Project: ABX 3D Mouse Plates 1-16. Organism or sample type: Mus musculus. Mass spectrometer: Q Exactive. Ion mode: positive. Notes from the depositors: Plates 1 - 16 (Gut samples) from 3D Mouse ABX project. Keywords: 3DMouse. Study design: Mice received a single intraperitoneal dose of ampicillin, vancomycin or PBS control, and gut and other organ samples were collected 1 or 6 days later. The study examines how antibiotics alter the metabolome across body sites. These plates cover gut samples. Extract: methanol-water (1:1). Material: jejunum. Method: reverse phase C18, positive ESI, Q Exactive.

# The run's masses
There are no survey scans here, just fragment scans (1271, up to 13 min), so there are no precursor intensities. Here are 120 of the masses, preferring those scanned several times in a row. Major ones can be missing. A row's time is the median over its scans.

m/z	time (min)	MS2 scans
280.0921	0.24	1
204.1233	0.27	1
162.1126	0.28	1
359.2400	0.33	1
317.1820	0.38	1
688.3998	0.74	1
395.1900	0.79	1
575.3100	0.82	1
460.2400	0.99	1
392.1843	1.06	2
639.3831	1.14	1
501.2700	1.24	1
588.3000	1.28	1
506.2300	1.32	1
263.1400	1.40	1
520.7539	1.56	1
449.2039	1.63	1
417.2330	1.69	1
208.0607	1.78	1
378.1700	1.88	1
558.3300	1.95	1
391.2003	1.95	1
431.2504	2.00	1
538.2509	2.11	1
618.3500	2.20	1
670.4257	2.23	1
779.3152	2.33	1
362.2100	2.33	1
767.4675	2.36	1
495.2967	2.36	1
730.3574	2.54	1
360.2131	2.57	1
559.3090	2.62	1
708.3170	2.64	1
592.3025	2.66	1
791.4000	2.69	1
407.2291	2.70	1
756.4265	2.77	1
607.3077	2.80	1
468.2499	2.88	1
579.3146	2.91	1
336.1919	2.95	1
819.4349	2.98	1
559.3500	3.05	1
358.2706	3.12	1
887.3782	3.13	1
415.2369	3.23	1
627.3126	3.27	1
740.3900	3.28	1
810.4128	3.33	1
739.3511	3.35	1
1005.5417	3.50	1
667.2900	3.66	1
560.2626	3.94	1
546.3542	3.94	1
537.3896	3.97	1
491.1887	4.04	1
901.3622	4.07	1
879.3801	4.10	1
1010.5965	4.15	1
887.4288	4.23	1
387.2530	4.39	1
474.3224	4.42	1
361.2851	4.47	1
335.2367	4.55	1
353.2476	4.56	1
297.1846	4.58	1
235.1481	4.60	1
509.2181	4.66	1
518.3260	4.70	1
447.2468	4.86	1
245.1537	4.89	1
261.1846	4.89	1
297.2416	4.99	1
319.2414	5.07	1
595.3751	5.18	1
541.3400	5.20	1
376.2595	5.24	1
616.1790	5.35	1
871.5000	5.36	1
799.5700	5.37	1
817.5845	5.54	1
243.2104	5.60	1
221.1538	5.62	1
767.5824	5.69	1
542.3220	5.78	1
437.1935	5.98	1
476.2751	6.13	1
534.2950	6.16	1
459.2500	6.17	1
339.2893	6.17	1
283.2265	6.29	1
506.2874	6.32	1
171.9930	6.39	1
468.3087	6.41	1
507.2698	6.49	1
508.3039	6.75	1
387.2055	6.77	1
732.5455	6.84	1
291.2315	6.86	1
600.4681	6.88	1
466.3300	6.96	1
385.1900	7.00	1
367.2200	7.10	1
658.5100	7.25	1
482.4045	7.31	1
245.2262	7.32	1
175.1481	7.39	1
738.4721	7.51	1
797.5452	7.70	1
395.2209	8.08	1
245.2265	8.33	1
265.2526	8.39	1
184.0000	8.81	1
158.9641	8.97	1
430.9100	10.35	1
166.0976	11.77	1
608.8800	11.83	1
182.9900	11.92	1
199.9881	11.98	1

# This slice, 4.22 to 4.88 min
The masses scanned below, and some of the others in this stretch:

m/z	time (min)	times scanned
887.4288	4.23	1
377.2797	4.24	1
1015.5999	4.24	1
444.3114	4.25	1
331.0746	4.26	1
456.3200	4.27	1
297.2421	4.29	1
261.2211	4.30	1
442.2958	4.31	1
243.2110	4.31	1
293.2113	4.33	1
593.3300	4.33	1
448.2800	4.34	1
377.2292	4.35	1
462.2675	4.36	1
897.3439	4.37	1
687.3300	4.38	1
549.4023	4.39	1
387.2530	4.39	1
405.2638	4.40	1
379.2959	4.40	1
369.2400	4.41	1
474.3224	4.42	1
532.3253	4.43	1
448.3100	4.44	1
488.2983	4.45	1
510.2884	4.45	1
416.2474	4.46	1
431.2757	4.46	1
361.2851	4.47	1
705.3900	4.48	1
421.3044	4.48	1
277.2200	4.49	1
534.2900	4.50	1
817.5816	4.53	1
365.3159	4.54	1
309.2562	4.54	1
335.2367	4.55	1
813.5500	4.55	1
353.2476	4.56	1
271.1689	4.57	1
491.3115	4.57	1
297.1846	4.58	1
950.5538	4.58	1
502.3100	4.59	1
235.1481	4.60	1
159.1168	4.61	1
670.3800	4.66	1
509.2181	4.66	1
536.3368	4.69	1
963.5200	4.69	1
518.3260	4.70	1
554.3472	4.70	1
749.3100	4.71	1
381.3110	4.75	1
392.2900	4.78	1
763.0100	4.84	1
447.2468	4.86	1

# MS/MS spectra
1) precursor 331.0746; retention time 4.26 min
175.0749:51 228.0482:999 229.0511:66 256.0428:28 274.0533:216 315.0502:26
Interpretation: Best ion formula, uncertain: C16H15N2O4S+. Confidence 0.70. Class: Carboxylic acids and derivatives.
Assigned peaks: 175.0749 C11H11O2+; 228.0482 C13H10NOS+; 274.0533 C14H12NO3S+ loss of C2H3NO
Candidates for C16H14N2O4S [M+H]+, with the chance of each: CC(C(=O)NCC(=O)O)c1ccc2oc(-c3cccs3)nc2c1 (in silico) 12%; something else 88%

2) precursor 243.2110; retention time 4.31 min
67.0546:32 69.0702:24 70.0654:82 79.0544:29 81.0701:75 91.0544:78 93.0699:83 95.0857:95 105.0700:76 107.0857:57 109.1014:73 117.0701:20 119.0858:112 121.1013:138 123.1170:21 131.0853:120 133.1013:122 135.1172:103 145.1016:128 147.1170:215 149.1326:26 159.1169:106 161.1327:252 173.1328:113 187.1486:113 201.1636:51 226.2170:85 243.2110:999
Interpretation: Mass differences fit C3H6 to 201.1636, C4H8 to 187.1486. Small ions: 173.1328 C13H17+, 161.1327 C12H17+, 159.1169 C12H15+, 149.1326 C11H17+, 147.1170 C11H15+, 145.1016 C11H13+, 135.1172 C10H15+, 133.1013 C10H13+, 131.0853 C10H11+, 123.1170 C9H15+, 121.1013 C9H13+, 119.0858 C9H11+, 117.0701 C9H9+, 109.1014 C8H13+, 107.0857 C8H11+, 105.0700 C8H9+, 95.0857 C7H11+, 93.0699 C7H9+, 91.0544 C7H7+, 81.0701 C6H9+, 79.0544 C6H7+, 69.0702 C5H9+, 67.0546 C5H7+. Commonly read as 91.0544 (benzyl or tropylium), though other structures fit. No formula scored well. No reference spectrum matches.

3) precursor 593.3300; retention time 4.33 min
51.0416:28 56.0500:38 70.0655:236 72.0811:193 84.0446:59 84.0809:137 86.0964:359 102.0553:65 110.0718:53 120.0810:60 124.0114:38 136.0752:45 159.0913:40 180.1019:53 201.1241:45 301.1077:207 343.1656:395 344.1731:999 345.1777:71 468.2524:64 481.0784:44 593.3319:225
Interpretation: Small ions: 120.0810 C8H10N+, 102.0553 C4H8NO2+, 86.0964 C5H12N+, 84.0809 C5H10N+, 84.0446 C4H6NO+, 72.0811 C4H10N+, 70.0655 C4H8N+. Commonly read as 86.0964 (leucine or isoleucine immonium), 70.0655 (proline immonium), though other structures fit. No formula scored well. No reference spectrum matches.

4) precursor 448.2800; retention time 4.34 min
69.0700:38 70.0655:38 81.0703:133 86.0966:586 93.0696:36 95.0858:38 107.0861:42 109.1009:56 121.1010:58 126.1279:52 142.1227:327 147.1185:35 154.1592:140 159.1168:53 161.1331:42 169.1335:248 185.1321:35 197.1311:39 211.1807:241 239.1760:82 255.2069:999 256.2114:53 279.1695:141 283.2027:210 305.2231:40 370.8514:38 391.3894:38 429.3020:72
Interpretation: Small ions: 169.1335 C9H17N2O+, 159.1168 C12H15+, 154.1592 C10H20N+, 142.1227 C8H16NO+, 126.1279 C8H16N+, 121.1010 C9H13+, 109.1009 C8H13+, 86.0966 C5H12N+, 81.0703 C6H9+. Commonly read as 86.0966 (leucine or isoleucine immonium), though other structures fit. Ranked ion formulas (unconfirmed): C24H38N3O5+, score 0.47. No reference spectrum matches.

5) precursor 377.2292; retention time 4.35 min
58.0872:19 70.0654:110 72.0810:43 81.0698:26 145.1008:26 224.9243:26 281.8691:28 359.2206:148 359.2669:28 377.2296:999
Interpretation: Small ions: 145.1008 C11H13+, 81.0698 C6H9+, 72.0810 C4H10N+, 70.0654 C4H8N+. Commonly read as 70.0654 (proline immonium), though other structures fit. No formula scored well. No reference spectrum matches.

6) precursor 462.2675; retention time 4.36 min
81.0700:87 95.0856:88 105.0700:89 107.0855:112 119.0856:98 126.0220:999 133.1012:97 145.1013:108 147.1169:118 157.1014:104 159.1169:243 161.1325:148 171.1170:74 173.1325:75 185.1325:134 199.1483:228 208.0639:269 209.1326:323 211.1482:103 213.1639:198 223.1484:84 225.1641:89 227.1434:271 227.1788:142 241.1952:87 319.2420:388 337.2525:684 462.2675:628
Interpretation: Best ion formula, uncertain: C26H40NO4S+. Confidence 0.64.
Assigned peaks: 81.0700 C6H9+; 95.0856 C7H11+; 105.0700 C8H9+; 107.0855 C8H11+; 119.0856 C9H11+; 126.0220 C2H8NO3S+; 133.1012 C10H13+; 145.1013 C11H13+; 147.1169 C11H15+; 157.1014 C12H13+; 159.1169 C12H15+; 161.1325 C12H17+; 171.1170 C13H15+; 173.1325 C13H17+; 185.1325 C14H17+; 199.1483 C15H19+; 208.0639 C7H14NO4S+; 209.1326 C16H17+; 211.1482 C16H19+; 213.1639 C16H21+; 223.1484 C17H19+; 225.1641 C17H21+; 227.1434 C16H19O+; 227.1788 C17H23+; 241.1952 C18H25+; 319.2420 C24H31+; 337.2525 C24H33O+; 462.2675 C26H40NO4S+ (precursor)

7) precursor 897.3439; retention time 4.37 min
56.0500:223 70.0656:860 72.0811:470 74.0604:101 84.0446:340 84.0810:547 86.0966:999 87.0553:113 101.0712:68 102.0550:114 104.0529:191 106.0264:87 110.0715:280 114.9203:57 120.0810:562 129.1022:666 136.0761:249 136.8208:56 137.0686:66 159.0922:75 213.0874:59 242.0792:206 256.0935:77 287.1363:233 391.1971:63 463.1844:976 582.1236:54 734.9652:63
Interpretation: Small ions: 159.0922 C10H11N2+, 136.0761 C8H10NO+, 120.0810 C8H10N+, 110.0715 C5H8N3+, 102.0550 C4H8NO2+, 101.0712 C4H9N2O+, 87.0553 C3H7N2O+, 86.0966 C5H12N+, 84.0810 C5H10N+, 84.0446 C4H6NO+, 74.0604 C3H8NO+, 72.0811 C4H10N+, 70.0656 C4H8N+, 56.0500 C3H6N+. Commonly read as 136.0761 (tyrosine immonium), 120.0810 (phenylalanine immonium), 110.0715 (histidine immonium), though other structures fit. No formula scored well. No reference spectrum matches.

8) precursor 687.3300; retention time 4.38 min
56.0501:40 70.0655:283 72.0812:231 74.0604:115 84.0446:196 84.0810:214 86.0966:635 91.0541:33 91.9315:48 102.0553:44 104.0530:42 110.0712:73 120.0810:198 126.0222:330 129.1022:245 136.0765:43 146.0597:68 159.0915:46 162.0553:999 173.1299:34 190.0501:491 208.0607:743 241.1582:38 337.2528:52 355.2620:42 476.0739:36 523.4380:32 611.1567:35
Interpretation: Small ions: 120.0810 C8H10N+, 110.0712 C5H8N3+, 86.0966 C5H12N+, 84.0810 C5H10N+, 84.0446 C4H6NO+, 74.0604 C3H8NO+, 72.0812 C4H10N+, 70.0655 C4H8N+. Commonly read as 120.0810 (phenylalanine immonium), 86.0966 (leucine or isoleucine immonium), 84.0810 (lysine or pipecolate immonium), though other structures fit. No formula scored well. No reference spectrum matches.

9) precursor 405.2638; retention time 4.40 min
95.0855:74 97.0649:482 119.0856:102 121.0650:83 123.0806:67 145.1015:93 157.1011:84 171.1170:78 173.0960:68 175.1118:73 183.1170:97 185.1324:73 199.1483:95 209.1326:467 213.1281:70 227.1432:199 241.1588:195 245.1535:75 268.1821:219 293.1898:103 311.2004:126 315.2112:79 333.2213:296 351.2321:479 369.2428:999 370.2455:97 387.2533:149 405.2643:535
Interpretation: Tentatively 7alpha,12alpha-dihydroxy-3-oxochol-4-en-24-oate, CC(CCC(=O)O)C1CCC2C3C(O)CC4=CC(=O)CCC4(C)C3CC(O)C12C or a related isomer (C24H36O5, [M+H]+). Confidence 0.51. Class: Steroids and steroid derivatives.
Assigned peaks: 95.0855 C7H11+; 97.0649 C6H9O+; 119.0856 C9H11+; 121.0650 C8H9O+; 123.0806 C8H11O+; 145.1015 C11H13+; 157.1011 C12H13+; 171.1170 C13H15+; 173.0960 C12H13O+; 175.1118 C12H15O+; 183.1170 C14H15+; 185.1324 C14H17+; 199.1483 C15H19+; 209.1326 C16H17+; 213.1281 C15H17O+; 227.1432 C16H19O+; 241.1588 C17H21O+; 245.1535 C16H21O2+; 268.1821 C19H24O+•; 293.1898 C21H25O+; 311.2004 C21H27O2+; 315.2112 C24H27+; 333.2213 C24H29O+; 351.2321 C24H31O2+ loss of 3 H2O; 369.2428 C24H33O3+ loss of 2 H2O; 387.2533 C24H35O4+ loss of H2O; 405.2643 C24H37O5+ (precursor)
Candidates for C24H36O5 [M+H]+, with the chance of each: 7alpha,12alpha-dihydroxy-3-oxochol-4-en-24-oate, CC(CCC(=O)O)C1CCC2C3C(O)CC4=CC(=O)CCC4(C)C3CC(O)C12C 36%; 3alpha,12alpha-Dihydroxy-6-oxo-5beta-chol-7-en-24-oic Acid, CC(CCC(=O)O)C1CCC2C3=CC(=O)C4CC(O)CCC4(C)C3CC(O)C21C 12%; something else 52%

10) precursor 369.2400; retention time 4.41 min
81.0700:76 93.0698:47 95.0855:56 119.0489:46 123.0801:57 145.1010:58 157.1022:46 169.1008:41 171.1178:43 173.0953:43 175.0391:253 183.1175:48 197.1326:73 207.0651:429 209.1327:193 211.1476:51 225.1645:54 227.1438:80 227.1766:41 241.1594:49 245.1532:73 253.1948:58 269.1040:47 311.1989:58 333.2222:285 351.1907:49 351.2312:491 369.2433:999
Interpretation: Best ion formula, uncertain: C24H33O3+. Confidence 0.80.
Assigned peaks: 81.0700 C6H9+; 93.0698 C7H9+; 95.0855 C7H11+; 119.0489 C8H7O+; 123.0801 C8H11O+; 145.1010 C11H13+; 157.1022 C12H13+; 169.1008 C13H13+; 171.1178 C13H15+; 173.0953 C12H13O+; 175.0391 C10H7O3+; 183.1175 C14H15+; 197.1326 C15H17+; 209.1327 C16H17+; 211.1476 C16H19+; 225.1645 C17H21+; 227.1438 C16H19O+; 241.1594 C17H21O+; 245.1532 C16H21O2+; 253.1948 C19H25+; 333.2222 C24H29O+ loss of 2 H2O; 351.2312 C24H31O2+ loss of H2O; 369.2433 C24H33O3+ (precursor)

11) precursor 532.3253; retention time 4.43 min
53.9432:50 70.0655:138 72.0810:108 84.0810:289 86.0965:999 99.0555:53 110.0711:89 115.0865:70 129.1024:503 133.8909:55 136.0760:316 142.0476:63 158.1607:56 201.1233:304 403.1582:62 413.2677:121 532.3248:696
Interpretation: Ion C28H47NNaO7+, likely [M+Na]+ of C28H47NO7; structure open. Confidence 0.92. Class: Steroids and steroid derivatives. This scan alone may not settle the call.
Assigned peaks: 70.0655 C4H8N+; 72.0810 C4H10N+; 84.0810 C5H10N+; 86.0965 C5H12N+; 136.0760 C8H10NO+; 142.0476 C4H9NNaO3+; 532.3248 C28H47NNaO7+ (precursor)
Candidates for C28H47NO7 [M+Na]+, with the chance of each: CC(O)C(NC(=O)CCC(C)C1C(O)CC2C3C(O)CC4CC(O)CCC4(C)C3CCC21C)C(=O)O (in silico) 6%; Thr-CA, CC(O)C(NC(=O)CCC(C)C1CCC2C3C(O)CC4CC(O)CCC4(C)C3CC(O)C12C)C(=O)O 5%; something else 89%

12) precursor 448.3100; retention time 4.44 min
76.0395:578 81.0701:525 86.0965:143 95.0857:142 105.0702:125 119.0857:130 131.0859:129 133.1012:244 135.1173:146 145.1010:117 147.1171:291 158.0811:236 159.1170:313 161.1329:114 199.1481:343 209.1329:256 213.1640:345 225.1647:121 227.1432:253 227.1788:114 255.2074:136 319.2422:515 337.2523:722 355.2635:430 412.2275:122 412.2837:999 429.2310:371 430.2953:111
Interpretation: Small ions: 161.1329 C12H17+, 159.1170 C12H15+, 158.0811 C7H12NO3+, 147.1171 C11H15+, 145.1010 C11H13+, 135.1173 C10H15+, 133.1012 C10H13+, 131.0859 C10H11+, 119.0857 C9H11+, 105.0702 C8H9+, 95.0857 C7H11+, 86.0965 C5H12N+, 81.0701 C6H9+, 76.0395 C2H6NO2+. No formula scored well. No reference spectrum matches.

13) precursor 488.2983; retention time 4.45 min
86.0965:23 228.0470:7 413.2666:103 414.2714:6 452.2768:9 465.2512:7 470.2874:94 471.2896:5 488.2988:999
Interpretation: [M+Na]+ of C26H43NO6; probably glycocholic acid, CC(CCC(=O)NCC(=O)O)C1CCC2C3C(O)CC4CC(O)CCC4(C)C3CC(O)C12C or a near isomer. Confidence 0.79. Class: Steroids and steroid derivatives.
Assigned peaks: 86.0965 C5H12N+; 413.2666 C24H38NaO4+ loss of C2H5NO2; 470.2874 C26H41NNaO5+ loss of H2O; 488.2988 C26H43NNaO6+ (precursor)
Candidates for C26H43NO6 [M+Na]+, with the chance of each: glycocholic acid, CC(CCC(=O)NCC(=O)O)C1CCC2C3C(O)CC4CC(O)CCC4(C)C3CC(O)C12C 38%; CC(CCC(=O)NCC(=O)O)C1CCC2C3CC(O)C4CC(O)CCC4(C)C3CC(O)C12C 11%; CC(CCC(=O)NCC(=O)O)C1CCC2C3(O)CCC4CC(O)CCC4(C)C3CC(O)C12C 5%; something else 46%

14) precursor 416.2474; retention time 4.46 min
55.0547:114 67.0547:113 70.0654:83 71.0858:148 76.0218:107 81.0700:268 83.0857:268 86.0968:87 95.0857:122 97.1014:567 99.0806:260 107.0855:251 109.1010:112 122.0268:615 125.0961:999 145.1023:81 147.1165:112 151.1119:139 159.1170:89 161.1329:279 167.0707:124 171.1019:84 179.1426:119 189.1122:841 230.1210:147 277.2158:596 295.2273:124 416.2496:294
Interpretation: Best ion formula, uncertain: C21H38NO5S+. This scan alone may not settle the call. Confidence 0.85.
Assigned peaks: 55.0547 C4H7+; 67.0547 C5H7+; 70.0654 C4H8N+; 71.0858 C5H11+; 76.0218 C2H6NS+; 81.0700 C6H9+; 83.0857 C6H11+; 86.0968 C5H12N+; 95.0857 C7H11+; 97.1014 C7H13+; 99.0806 C6H11O+; 107.0855 C8H11+; 109.1010 C8H13+; 122.0268 C3H8NO2S+; 125.0961 C8H13O+; 147.1165 C11H15+; 151.1119 C10H15O+; 159.1170 C12H15+; 161.1329 C12H17+; 167.0707 C9H11O3+; 171.1019 C9H15O3+; 179.1426 C12H19O+; 189.1122 C9H17O4+; 230.1210 C11H20NO2S+; 277.2158 C18H29O2+; 295.2273 C18H31O3+; 416.2496 C21H38NO5S+ (precursor)

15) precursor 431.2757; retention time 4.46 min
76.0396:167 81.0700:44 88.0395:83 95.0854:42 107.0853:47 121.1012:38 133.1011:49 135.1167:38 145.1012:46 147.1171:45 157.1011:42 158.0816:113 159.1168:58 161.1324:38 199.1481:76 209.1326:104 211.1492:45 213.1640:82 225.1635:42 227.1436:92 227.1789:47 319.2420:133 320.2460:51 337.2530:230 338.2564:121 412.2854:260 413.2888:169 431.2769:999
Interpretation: Best ion formula, uncertain: C24H40NaO5+. Confidence 0.75.
Assigned peaks: 81.0700 C6H9+; 95.0854 C7H11+; 107.0853 C8H11+; 121.1012 C9H13+; 133.1011 C10H13+; 135.1167 C10H15+; 145.1012 C11H13+; 147.1171 C11H15+; 157.1011 C12H13+; 159.1168 C12H15+; 161.1324 C12H17+; 199.1481 C15H19+; 209.1326 C16H17+; 211.1492 C16H19+; 213.1640 C16H21+; 225.1635 C17H21+; 227.1436 C16H19O+; 227.1789 C17H23+; 337.2530 C24H33O+; 431.2769 C24H40NaO5+ (precursor)

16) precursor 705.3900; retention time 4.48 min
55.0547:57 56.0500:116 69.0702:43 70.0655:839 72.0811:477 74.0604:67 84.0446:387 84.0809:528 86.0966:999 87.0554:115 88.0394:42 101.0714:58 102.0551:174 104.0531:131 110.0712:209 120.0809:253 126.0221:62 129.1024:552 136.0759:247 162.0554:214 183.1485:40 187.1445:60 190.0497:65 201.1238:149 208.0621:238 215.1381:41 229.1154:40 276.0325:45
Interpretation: Small ions: 136.0759 C8H10NO+, 120.0809 C8H10N+, 110.0712 C5H8N3+, 102.0551 C4H8NO2+, 101.0714 C4H9N2O+, 87.0554 C3H7N2O+, 86.0966 C5H12N+, 84.0809 C5H10N+, 84.0446 C4H6NO+, 74.0604 C3H8NO+, 72.0811 C4H10N+, 70.0655 C4H8N+, 56.0500 C3H6N+, 55.0547 C4H7+. Commonly read as 136.0759 (tyrosine immonium), 120.0809 (phenylalanine immonium), 110.0712 (histidine immonium), though other structures fit. No formula scored well. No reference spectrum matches.

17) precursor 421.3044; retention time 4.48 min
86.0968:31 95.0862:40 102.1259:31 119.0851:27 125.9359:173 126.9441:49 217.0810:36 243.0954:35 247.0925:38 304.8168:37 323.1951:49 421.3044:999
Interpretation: Composition C22H42N2NaO4+; not identified further. This ion alone may not settle the call.

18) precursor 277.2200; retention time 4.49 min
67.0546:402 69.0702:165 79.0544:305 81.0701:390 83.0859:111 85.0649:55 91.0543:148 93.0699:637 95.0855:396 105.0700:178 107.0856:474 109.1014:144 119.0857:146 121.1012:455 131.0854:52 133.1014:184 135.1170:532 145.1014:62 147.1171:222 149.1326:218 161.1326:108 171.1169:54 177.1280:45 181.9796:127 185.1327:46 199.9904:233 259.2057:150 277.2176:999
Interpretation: Small ions: 69.0702 C5H9+, 67.0546 C5H7+. Ranked ion formulas (unconfirmed): C15H33O2S+, score 0.17. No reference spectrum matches.

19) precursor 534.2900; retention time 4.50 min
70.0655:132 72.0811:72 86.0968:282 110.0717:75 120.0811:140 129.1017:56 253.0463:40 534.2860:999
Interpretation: Small ions: 120.0811 C8H10N+, 110.0717 C5H8N3+, 86.0968 C5H12N+, 72.0811 C4H10N+, 70.0655 C4H8N+. Commonly read as 120.0811 (phenylalanine immonium), 110.0717 (histidine immonium), 86.0968 (leucine or isoleucine immonium), though other structures fit. No formula scored well. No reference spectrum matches.

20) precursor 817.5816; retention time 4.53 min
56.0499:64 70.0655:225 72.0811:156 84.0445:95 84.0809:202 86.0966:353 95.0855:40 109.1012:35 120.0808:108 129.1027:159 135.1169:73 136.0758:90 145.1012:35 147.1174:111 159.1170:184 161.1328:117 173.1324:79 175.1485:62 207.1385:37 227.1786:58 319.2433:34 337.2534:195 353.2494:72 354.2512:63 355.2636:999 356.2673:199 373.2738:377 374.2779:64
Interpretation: Small ions: 173.1324 C13H17+, 161.1328 C12H17+, 159.1170 C12H15+, 147.1174 C11H15+, 136.0758 C8H10NO+, 135.1169 C10H15+, 120.0808 C8H10N+, 86.0966 C5H12N+, 84.0809 C5H10N+, 84.0445 C4H6NO+, 72.0811 C4H10N+, 70.0655 C4H8N+, 56.0499 C3H6N+. Commonly read as 86.0966 (leucine or isoleucine immonium), 84.0809 (lysine or pipecolate immonium), 70.0655 (proline immonium), though other structures fit. No formula scored well. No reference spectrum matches.

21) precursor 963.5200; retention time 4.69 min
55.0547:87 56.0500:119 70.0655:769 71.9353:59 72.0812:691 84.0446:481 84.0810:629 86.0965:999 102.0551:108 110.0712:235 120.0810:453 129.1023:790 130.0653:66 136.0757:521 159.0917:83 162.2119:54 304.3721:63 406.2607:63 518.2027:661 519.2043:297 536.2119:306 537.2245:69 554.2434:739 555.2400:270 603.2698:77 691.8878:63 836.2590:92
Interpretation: Small ions: 159.0917 C10H11N2+, 136.0757 C8H10NO+, 130.0653 C9H8N+, 120.0810 C8H10N+, 110.0712 C5H8N3+, 102.0551 C4H8NO2+, 86.0965 C5H12N+, 84.0810 C5H10N+, 84.0446 C4H6NO+, 72.0812 C4H10N+, 70.0655 C4H8N+, 56.0500 C3H6N+, 55.0547 C4H7+. Commonly read as 136.0757 (tyrosine immonium), 120.0810 (phenylalanine immonium), 110.0712 (histidine immonium), though other structures fit. No formula scored well. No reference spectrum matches.

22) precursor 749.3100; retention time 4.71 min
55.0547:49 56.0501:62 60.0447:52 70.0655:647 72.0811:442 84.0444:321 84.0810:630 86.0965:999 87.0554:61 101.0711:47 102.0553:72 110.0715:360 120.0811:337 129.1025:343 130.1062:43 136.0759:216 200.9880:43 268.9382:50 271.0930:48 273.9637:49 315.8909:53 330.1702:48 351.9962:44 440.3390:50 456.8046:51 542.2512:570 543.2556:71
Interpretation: Small ions: 136.0759 C8H10NO+, 120.0811 C8H10N+, 110.0715 C5H8N3+, 102.0553 C4H8NO2+, 87.0554 C3H7N2O+, 86.0965 C5H12N+, 84.0810 C5H10N+, 84.0444 C4H6NO+, 72.0811 C4H10N+, 70.0655 C4H8N+, 60.0447 C2H6NO+, 56.0501 C3H6N+. Commonly read as 136.0759 (tyrosine immonium), 120.0811 (phenylalanine immonium), 110.0715 (histidine immonium), though other structures fit. Ranked ion formulas (unconfirmed): C31H49N4O17+, score 0.12. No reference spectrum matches.

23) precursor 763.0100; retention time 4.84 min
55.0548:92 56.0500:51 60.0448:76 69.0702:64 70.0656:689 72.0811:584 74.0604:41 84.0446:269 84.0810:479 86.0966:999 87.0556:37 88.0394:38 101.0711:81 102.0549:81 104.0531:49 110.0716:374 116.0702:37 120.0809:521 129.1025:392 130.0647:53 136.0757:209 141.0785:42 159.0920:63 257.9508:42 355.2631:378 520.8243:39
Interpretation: Small ions: 159.0920 C10H11N2+, 136.0757 C8H10NO+, 130.0647 C9H8N+, 120.0809 C8H10N+, 110.0716 C5H8N3+, 102.0549 C4H8NO2+, 101.0711 C4H9N2O+, 86.0966 C5H12N+, 84.0810 C5H10N+, 84.0446 C4H6NO+, 72.0811 C4H10N+, 70.0656 C4H8N+, 69.0702 C5H9+, 60.0448 C2H6NO+, 56.0500 C3H6N+, 55.0548 C4H7+. Commonly read as 136.0757 (tyrosine immonium), 120.0809 (phenylalanine immonium), 110.0716 (histidine immonium), though other structures fit. No formula scored well. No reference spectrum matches.

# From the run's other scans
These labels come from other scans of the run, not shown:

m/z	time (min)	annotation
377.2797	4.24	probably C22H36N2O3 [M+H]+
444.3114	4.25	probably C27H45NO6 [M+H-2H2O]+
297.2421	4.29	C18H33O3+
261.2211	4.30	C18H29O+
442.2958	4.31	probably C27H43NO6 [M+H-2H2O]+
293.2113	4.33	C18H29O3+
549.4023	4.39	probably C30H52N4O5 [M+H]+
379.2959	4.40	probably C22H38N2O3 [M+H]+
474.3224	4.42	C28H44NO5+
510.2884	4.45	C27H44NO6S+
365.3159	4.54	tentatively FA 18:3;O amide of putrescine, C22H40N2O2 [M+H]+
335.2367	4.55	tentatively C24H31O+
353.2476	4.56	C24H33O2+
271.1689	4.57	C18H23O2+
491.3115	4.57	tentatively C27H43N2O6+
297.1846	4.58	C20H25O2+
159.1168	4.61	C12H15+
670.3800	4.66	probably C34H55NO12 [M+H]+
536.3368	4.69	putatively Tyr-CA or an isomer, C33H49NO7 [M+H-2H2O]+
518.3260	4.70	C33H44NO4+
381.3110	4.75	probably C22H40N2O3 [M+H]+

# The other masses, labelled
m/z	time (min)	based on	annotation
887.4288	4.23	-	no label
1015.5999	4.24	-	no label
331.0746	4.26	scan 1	tentatively C16H15N2O4S+
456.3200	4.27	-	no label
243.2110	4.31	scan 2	no label
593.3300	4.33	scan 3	no label
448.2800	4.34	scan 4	no label
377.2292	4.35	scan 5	no label
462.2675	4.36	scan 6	tentatively C26H40NO4S+
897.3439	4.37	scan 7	no label
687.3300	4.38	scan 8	no label
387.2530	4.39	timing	probably [M+H-H2O]+ of the molecule that gives 405.2638 (C24H36O5)
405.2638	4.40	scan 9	tentatively 7alpha,12alpha-dihydroxy-3-oxochol-4-en-24-oate or an isomer, C24H36O5 [M+H]+
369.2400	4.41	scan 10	tentatively C24H33O3+
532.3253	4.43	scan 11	probably C28H47NO7 [M+Na]+
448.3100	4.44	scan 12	no label
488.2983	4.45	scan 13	likely glycocholic acid or an isomer, C26H43NO6 [M+Na]+
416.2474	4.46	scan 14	tentatively C21H38NO5S+
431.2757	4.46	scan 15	tentatively C24H40NaO5+
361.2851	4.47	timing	probably [M+H-H2O]+ of the molecule that gives 379.2959 (C22H38N2O3)
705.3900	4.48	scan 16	no label
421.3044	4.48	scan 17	probably C22H42N2NaO4+
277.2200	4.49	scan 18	no label
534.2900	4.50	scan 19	no label
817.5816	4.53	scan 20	no label
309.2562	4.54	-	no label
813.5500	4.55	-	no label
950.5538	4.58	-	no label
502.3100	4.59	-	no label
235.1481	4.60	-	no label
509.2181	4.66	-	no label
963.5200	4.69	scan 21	no label
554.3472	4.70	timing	probably [M+H-H2O]+ of the molecule that gives 536.3368 (putatively Tyr-CA or an isomer)
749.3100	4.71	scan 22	no label
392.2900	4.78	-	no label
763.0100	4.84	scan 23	no label
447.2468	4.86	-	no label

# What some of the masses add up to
- At 4.40 min, 2 masses probably come from one molecule, tentatively 7alpha,12alpha-dihydroxy-3-oxochol-4-en-24-oate or an isomer (C24H36O5): 405.2638 [M+H]+ and 387.2530 [M+H-H2O]+.
- At 4.40 min, 2 masses probably come from one molecule, C22H38N2O3: 379.2959 [M+H]+ and 361.2851 [M+H-H2O]+.
- At 4.69 min, 2 masses probably come from one molecule, putatively Tyr-CA or an isomer (C33H49NO7): 536.3368 [M+H-2H2O]+ and 554.3472 [M+H-H2O]+.